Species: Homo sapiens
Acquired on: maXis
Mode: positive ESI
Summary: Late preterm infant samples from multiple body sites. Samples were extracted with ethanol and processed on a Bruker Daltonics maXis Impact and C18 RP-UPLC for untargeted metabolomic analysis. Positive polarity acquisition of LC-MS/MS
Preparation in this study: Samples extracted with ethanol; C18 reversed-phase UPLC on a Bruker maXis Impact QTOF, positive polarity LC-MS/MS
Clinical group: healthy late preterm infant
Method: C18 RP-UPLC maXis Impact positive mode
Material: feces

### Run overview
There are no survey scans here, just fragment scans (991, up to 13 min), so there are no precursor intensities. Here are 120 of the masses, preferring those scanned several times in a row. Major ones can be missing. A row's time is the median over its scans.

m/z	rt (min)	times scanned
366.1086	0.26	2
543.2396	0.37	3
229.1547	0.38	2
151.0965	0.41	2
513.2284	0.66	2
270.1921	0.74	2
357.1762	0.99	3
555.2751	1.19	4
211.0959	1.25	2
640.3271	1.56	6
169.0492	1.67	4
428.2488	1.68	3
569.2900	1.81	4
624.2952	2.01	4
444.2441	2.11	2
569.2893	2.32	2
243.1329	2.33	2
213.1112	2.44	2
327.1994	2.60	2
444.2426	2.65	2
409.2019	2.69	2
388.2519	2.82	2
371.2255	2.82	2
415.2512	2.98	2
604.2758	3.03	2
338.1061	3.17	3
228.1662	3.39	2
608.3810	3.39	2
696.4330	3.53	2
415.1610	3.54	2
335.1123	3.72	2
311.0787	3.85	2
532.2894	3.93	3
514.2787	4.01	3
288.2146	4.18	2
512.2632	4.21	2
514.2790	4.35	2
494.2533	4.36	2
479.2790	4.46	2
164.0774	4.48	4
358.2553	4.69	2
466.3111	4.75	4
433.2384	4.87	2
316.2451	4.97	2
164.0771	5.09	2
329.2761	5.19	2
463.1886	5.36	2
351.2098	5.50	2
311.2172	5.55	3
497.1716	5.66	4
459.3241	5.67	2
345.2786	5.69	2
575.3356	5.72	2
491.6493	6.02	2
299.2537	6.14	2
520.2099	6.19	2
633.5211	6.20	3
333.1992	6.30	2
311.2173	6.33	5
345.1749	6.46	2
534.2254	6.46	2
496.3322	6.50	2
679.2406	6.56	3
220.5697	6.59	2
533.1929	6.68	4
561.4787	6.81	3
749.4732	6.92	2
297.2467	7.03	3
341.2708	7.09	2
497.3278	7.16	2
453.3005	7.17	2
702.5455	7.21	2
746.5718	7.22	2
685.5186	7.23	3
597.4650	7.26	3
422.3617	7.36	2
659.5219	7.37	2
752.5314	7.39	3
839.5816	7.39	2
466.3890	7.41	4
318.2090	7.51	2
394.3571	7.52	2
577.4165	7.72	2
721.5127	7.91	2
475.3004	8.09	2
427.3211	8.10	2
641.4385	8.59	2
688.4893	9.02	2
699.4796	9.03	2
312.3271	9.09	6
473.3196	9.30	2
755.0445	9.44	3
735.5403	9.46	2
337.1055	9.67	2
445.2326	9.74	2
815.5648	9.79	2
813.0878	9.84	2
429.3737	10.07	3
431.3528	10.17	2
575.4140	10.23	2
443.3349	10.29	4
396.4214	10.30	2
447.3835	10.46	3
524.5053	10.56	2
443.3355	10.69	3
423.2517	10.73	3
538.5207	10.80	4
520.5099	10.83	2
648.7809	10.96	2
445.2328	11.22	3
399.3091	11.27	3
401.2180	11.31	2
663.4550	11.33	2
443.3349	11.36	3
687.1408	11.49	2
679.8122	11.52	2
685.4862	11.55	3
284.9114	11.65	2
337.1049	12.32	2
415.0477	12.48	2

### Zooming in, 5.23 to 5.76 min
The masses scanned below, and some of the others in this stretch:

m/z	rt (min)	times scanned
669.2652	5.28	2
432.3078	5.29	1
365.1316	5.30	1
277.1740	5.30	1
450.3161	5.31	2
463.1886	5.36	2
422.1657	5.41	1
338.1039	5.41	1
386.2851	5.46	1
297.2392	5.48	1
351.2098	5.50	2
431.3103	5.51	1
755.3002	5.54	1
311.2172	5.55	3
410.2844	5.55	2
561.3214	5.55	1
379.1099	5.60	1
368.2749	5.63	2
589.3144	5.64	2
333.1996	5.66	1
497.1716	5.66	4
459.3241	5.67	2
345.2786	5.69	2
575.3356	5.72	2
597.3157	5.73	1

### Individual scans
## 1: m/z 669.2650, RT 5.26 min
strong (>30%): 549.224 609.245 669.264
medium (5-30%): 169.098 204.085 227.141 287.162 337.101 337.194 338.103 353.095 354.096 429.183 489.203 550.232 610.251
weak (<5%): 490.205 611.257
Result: Tentative composition C30H46NaO15+. This scan alone may not settle the call. Estimated probability 0.67.
Peak assignments: m/z 429.183 C22H30NaO7+; m/z 489.203 C24H34NaO9+; m/z 549.224 C26H38NaO11+; m/z 609.245 C28H42NaO13+ (C2H4O2 lost); m/z 669.264 C30H46NaO15+ (precursor)

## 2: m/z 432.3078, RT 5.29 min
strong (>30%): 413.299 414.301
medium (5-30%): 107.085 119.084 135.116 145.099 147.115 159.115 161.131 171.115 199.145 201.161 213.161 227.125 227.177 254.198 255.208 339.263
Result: Composition C26H42NO4+; not identified further. This scan alone may not settle the call. Estimated probability 0.98.
Peak assignments: m/z 107.085 C8H11+; m/z 119.084 C9H11+; m/z 135.116 C10H15+; m/z 145.099 C11H13+; m/z 161.131 C12H17+; m/z 171.115 C13H15+; m/z 201.161 C15H21+; m/z 213.161 C16H21+; m/z 227.125 C12H19O4+; m/z 227.177 C17H23+; m/z 255.208 C19H27+

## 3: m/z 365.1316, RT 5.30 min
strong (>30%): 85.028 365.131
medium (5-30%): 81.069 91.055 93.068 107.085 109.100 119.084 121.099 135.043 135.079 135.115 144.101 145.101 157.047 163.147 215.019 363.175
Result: [M+Na]+ of C20H22O5; a weak lead is Di(propylene glycol) dibenzoate, CC(COCC(C)OC(=O)c1ccccc1)OC(=O)c1ccccc1 or something close to it. This scan alone may not settle the call. Estimated probability 0.61.
Peak assignments: m/z 91.055 C7H7+; m/z 107.085 C8H11+; m/z 145.101 C11H13+; m/z 157.047 C5H10NaO4+
Ranked candidates for C20H22O5 [M+Na]+: 0.35 Di(propylene glycol) dibenzoate, CC(COCC(C)OC(=O)c1ccccc1)OC(=O)c1ccccc1; 0.10 2-(2-benzoyloxypropoxy)propyl benzoate, CC(COC(=O)c1ccccc1)OCC(C)OC(=O)c1ccccc1; 0.04 2-(1-benzoyloxypropan-2-yloxy)propyl benzoate, CC(COC(=O)c1ccccc1)OC(C)COC(=O)c1ccccc1; 0.51 none of these

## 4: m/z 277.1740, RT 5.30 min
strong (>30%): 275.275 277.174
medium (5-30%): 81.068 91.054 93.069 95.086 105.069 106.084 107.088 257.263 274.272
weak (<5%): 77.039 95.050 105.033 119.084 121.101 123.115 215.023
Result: Composition C15H26NaO3+; not identified further.

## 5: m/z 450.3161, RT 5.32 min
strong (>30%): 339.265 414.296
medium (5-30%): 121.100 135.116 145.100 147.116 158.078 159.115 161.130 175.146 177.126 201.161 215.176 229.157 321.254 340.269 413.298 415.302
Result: Ion C26H44NO5+, likely [M+H]+ of C26H43NO5; structure open. This scan alone may not settle the call. Estimated probability 0.76.
Peak assignments: m/z 121.100 C9H13+; m/z 135.116 C10H15+; m/z 145.100 C11H13+; m/z 147.116 C11H15+; m/z 159.115 C12H15+; m/z 175.146 C13H19+; m/z 177.126 C12H17O+; m/z 229.157 C16H21O+; m/z 321.254 C24H33+; m/z 339.265 C24H35O+; m/z 414.296 C26H40NO3+ (2 H2O lost)

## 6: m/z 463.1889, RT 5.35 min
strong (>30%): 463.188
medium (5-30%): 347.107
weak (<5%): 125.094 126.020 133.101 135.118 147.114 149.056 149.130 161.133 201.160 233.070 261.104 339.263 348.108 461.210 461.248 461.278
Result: Tentative composition C22H32NaO9+. This scan alone may not settle the call. Estimated probability 0.76.
Peak assignments: m/z 133.101 C10H13+; m/z 135.118 C10H15+; m/z 149.056 C7H10NaO2+; m/z 161.133 C12H17+; m/z 347.107 C16H20NaO7+; m/z 463.188 C22H32NaO9+ (precursor)

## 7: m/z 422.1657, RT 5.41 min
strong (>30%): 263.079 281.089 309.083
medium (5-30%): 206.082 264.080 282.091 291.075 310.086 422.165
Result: Ion C23H24N3O5+, likely [M+H]+ of C23H23N3O5; structure open. This scan alone may not settle the call. Estimated probability 0.75.
Peak assignments: m/z 206.082 C11H12NO3+; m/z 281.089 C16H13N2O3+; m/z 291.075 C17H11N2O3+; m/z 309.083 C17H13N2O4+
Ranked candidates for C23H23N3O5 [M+H]+: 0.09 CC(C)CC(NC(=O)c1cc2c([nH]c3ccccc32)c(-c2ccc(CO)o2)n1)C(=O)O (in silico); 0.07 CCC(C)C(NC(=O)c1cc2c([nH]c3ccccc32)c(-c2ccc(CO)o2)n1)C(=O)O (in silico); 0.84 none of these

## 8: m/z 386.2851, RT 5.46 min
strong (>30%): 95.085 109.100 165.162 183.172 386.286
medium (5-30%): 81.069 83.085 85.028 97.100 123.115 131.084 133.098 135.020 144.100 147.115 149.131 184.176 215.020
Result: Tentative composition C21H40NO5+. This scan alone may not settle the call. Estimated probability 0.58.
Peak assignments: m/z 81.069 C6H9+; m/z 83.085 C6H11+; m/z 85.028 C4H5O2+; m/z 95.085 C7H11+; m/z 97.100 C7H13+; m/z 109.100 C8H13+; m/z 123.115 C9H15+; m/z 131.084 C10H11+; m/z 147.115 C11H15+; m/z 149.131 C11H17+; m/z 165.162 C12H21+; m/z 386.286 C21H40NO5+ (precursor)

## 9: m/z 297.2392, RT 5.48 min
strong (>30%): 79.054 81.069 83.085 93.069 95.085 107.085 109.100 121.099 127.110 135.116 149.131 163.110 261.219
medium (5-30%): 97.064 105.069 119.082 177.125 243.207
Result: A weak lead: FA 18:2;O, C18H32O3, [M+H]+. Estimated probability 0.54.
Peak assignments: m/z 79.054 C6H7+; m/z 81.069 C6H9+; m/z 83.085 C6H11+; m/z 93.069 C7H9+; m/z 95.085 C7H11+; m/z 97.064 C6H9O+; m/z 105.069 C8H9+; m/z 107.085 C8H11+; m/z 109.100 C8H13+; m/z 121.099 C9H13+; m/z 127.110 C8H15O+; m/z 135.116 C10H15+; m/z 149.131 C11H17+; m/z 163.110 C11H15O+; m/z 261.219 C18H29O+ (2 H2O lost)

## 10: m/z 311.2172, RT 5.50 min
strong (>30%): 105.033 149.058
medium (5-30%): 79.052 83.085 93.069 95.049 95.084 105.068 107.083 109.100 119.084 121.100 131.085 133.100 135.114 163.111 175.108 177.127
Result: Tentative composition C18H31O4+. This scan alone may not settle the call. Estimated probability 0.76.
Peak assignments: m/z 83.085 C6H11+; m/z 93.069 C7H9+; m/z 95.049 C6H7O+; m/z 95.084 C7H11+; m/z 105.033 C7H5O+; m/z 105.068 C8H9+; m/z 107.083 C8H11+; m/z 109.100 C8H13+; m/z 119.084 C9H11+; m/z 121.100 C9H13+; m/z 131.085 C10H11+; m/z 133.100 C10H13+; m/z 149.058 C9H9O2+; m/z 163.111 C11H15O+; m/z 177.127 C12H17O+

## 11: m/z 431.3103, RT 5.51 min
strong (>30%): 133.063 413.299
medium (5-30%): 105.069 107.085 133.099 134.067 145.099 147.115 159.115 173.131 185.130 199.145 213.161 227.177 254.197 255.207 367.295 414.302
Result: Composition C27H43O4+; not identified further. This scan alone may not settle the call. Estimated probability 0.92.
Peak assignments: m/z 105.069 C8H9+; m/z 107.085 C8H11+; m/z 133.063 C9H9O+; m/z 145.099 C11H13+; m/z 147.115 C11H15+; m/z 159.115 C12H15+; m/z 173.131 C13H17+; m/z 185.130 C14H17+; m/z 199.145 C15H19+; m/z 213.161 C16H21+; m/z 227.177 C17H23+; m/z 367.295 C26H39O+ (CH2O2 + H2O lost); m/z 413.299 C27H41O3+ (H2O lost)

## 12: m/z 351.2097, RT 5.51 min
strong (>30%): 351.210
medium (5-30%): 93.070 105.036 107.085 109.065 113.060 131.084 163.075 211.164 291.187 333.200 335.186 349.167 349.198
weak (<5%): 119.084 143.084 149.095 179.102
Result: Tentative composition C18H32NaO5+. This scan alone may not settle the call. Estimated probability 0.63.
Peak assignments: m/z 93.070 C7H9+; m/z 107.085 C8H11+; m/z 109.065 C7H9O+; m/z 113.060 C6H9O2+; m/z 163.075 C10H11O2+; m/z 211.164 C11H24NaO2+; m/z 333.200 C18H30NaO4+ (H2O lost); m/z 335.186 C17H28NaO5+ (CH4 lost); m/z 351.210 C18H32NaO5+ (precursor)

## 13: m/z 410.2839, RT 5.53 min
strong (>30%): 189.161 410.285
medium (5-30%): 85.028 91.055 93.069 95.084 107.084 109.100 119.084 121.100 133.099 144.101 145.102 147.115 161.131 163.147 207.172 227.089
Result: Ion C23H40NO5+, likely [M+H]+ of C23H39NO5; structure open. Estimated probability 0.81.
Peak assignments: m/z 85.028 C4H5O2+; m/z 91.055 C7H7+; m/z 93.069 C7H9+; m/z 95.084 C7H11+; m/z 107.084 C8H11+; m/z 109.100 C8H13+; m/z 119.084 C9H11+; m/z 121.100 C9H13+; m/z 133.099 C10H13+; m/z 144.101 C7H14NO2+; m/z 145.102 C11H13+; m/z 147.115 C11H15+; m/z 161.131 C12H17+; m/z 163.147 C12H19+; m/z 189.161 C14H21+; m/z 207.172 C14H23O+; m/z 227.089 C11H15O5+; m/z 410.285 C23H40NO5+ (precursor)

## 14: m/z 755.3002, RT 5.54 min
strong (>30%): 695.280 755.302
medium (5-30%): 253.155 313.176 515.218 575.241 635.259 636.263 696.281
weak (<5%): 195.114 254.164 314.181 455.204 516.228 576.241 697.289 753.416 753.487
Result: Tentative composition C34H52NaO17+. Estimated probability 0.67.
Peak assignments: m/z 253.155 C16H22NaO+; m/z 515.218 C26H36NaO9+; m/z 575.241 C28H40NaO11+; m/z 695.280 C32H48NaO15+ (C2H4O2 lost); m/z 755.302 C34H52NaO17+ (precursor)

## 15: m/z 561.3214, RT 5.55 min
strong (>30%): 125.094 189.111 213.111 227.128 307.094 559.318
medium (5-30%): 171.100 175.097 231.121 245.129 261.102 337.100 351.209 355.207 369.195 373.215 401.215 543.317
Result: Tentative composition C28H49O11+. This scan alone may not settle the call. Estimated probability 0.80.
Peak assignments: m/z 125.094 C8H13O+; m/z 171.100 C9H15O3+; m/z 175.097 C8H15O4+; m/z 189.111 C9H17O4+; m/z 213.111 C11H17O4+; m/z 227.128 C12H19O4+; m/z 231.121 C11H19O5+; m/z 307.094 C19H15O4+; m/z 355.207 C19H31O6+; m/z 401.215 C20H33O8+; m/z 543.317 C28H47O10+ (H2O lost)

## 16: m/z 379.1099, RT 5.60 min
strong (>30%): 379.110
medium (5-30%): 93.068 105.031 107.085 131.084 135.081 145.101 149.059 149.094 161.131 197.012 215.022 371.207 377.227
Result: Tentative composition C20H20NaO6+. This scan alone may not settle the call. Estimated probability 0.69.
Peak assignments: m/z 105.031 C5H6NaO+; m/z 107.085 C8H11+; m/z 135.081 C9H11O+; m/z 145.101 C11H13+; m/z 149.059 C9H9O2+; m/z 149.094 C8H14NaO+; m/z 379.110 C20H20NaO6+ (precursor)

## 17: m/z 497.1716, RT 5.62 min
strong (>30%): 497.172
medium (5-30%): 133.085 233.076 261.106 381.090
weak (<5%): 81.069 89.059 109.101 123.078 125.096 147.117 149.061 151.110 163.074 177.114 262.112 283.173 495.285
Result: Tentative composition C25H30NaO9+. This scan alone may not settle the call. Estimated probability 0.73.
Peak assignments: m/z 81.069 C6H9+; m/z 89.059 C4H9O2+; m/z 109.101 C8H13+; m/z 123.078 C6H12NaO+; m/z 125.096 C8H13O+; m/z 133.085 C6H13O3+; m/z 147.117 C11H15+; m/z 149.061 C9H9O2+; m/z 177.114 C8H17O4+; m/z 233.076 C11H14NaO4+; m/z 261.106 C13H18NaO4+; m/z 381.090 C19H18NaO7+; m/z 497.172 C25H30NaO9+ (precursor)

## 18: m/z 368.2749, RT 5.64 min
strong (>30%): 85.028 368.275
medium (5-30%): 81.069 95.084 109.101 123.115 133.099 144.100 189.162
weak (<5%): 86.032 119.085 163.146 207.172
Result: Tentative composition C21H38NO4+. This scan alone may not settle the call. Estimated probability 0.56.
Peak assignments: m/z 81.069 C6H9+; m/z 85.028 C4H5O2+; m/z 95.084 C7H11+; m/z 109.101 C8H13+; m/z 119.085 C9H11+; m/z 123.115 C9H15+; m/z 133.099 C10H13+; m/z 144.100 C7H14NO2+; m/z 189.162 C14H21+; m/z 207.172 C14H23O+; m/z 368.275 C21H38NO4+ (precursor)

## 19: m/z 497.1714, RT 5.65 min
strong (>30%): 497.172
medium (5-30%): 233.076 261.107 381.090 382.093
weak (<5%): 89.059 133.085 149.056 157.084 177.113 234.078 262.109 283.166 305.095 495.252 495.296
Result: Ion C25H30NaO9+, likely [M+Na]+ of C25H30O9; structure open. Estimated probability 0.89.
Peak assignments: m/z 89.059 C4H9O2+; m/z 133.085 C6H13O3+; m/z 149.056 C7H10NaO2+; m/z 177.113 C8H17O4+; m/z 233.076 C11H14NaO4+; m/z 261.107 C13H18NaO4+; m/z 381.090 C19H18NaO7+; m/z 497.172 C25H30NaO9+ (precursor)

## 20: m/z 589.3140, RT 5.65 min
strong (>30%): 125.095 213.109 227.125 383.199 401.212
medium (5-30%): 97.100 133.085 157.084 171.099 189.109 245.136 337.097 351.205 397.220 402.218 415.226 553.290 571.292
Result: Tentative composition C29H49O12+.
Peak assignments: m/z 97.100 C7H13+; m/z 125.095 C8H13O+; m/z 133.085 C6H13O3+; m/z 157.084 C8H13O3+; m/z 227.125 C12H19O4+; m/z 245.136 C12H21O5+; m/z 397.220 C21H33O7+; m/z 401.212 C20H33O8+

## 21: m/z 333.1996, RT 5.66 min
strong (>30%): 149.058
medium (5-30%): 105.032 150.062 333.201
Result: Tentative composition C18H30NaO4+. This ion alone may not settle the call. Estimated probability 0.81.

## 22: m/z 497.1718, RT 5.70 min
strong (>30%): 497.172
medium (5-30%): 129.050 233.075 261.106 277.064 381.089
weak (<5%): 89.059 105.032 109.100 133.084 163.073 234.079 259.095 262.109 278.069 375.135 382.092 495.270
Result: Ion C25H30NaO9+, likely [M+Na]+ of C25H30O9; structure open.

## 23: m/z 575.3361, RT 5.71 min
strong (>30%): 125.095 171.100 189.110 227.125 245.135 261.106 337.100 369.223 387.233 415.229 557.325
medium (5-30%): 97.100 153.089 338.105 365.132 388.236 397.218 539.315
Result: Tentative composition C29H51O11+.
Peak assignments: m/z 97.100 C7H13+; m/z 125.095 C8H13O+; m/z 153.089 C9H13O2+; m/z 171.100 C9H15O3+; m/z 189.110 C9H17O4+; m/z 227.125 C12H19O4+; m/z 245.135 C19H17+; m/z 369.223 C20H33O6+; m/z 387.233 C20H35O7+; m/z 397.218 C21H33O7+; m/z 415.229 C21H35O8+; m/z 539.315 C29H47O9+ (2 H2O lost); m/z 557.325 C29H49O10+ (H2O lost)

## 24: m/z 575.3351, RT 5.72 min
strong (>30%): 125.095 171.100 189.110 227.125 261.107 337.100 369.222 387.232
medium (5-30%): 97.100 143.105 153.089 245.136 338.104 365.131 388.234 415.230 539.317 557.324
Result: Tentative composition C29H51O11+. Estimated probability 0.72.
Peak assignments: m/z 97.100 C7H13+; m/z 125.095 C8H13O+; m/z 143.105 C8H15O2+; m/z 153.089 C9H13O2+; m/z 171.100 C9H15O3+; m/z 189.110 C9H17O4+; m/z 227.125 C12H19O4+; m/z 245.136 C12H21O5+; m/z 369.222 C20H33O6+; m/z 415.230 C21H35O8+; m/z 539.317 C29H47O9+ (2 H2O lost)

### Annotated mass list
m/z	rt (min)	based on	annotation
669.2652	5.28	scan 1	tentatively C30H46NaO15+
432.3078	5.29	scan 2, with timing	probably [M+H-H2O]+ of the molecule that gives 450.3161 (C26H43NO5)
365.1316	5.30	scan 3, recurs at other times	tentatively Di(propylene glycol) dibenzoate or an isomer, C20H22O5 [M+Na]+, usually a lab contaminant (perhaps background, or a peak's tail)
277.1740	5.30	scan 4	probably C15H26NaO3+
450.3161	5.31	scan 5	probably C26H43NO5 [M+H]+
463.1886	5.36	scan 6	tentatively C22H32NaO9+
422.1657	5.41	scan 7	probably C23H23N3O5 [M+H]+
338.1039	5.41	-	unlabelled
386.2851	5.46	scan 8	tentatively C21H40NO5+
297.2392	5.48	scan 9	tentatively FA 18:2;O, C18H32O3 [M+H]+
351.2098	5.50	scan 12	tentatively C18H32NaO5+
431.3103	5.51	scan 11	probably C27H43O4+
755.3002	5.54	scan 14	tentatively C34H52NaO17+
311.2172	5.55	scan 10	tentatively C18H31O4+
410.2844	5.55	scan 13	probably C23H39NO5 [M+H]+
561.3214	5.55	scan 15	tentatively C28H49O11+
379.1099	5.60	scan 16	tentatively C20H20NaO6+
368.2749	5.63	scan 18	tentatively C21H38NO4+
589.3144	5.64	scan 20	tentatively C29H49O12+
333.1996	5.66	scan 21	tentatively C18H30NaO4+
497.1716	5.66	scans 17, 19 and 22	probably C25H30O9 [M+Na]+
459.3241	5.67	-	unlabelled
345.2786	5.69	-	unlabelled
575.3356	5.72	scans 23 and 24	tentatively C29H51O11+
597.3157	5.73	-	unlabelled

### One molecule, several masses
- At 5.31 min, 2 masses probably come from one molecule, C26H43NO5: 450.3161 [M+H]+ and 432.3078 [M+H-H2O]+.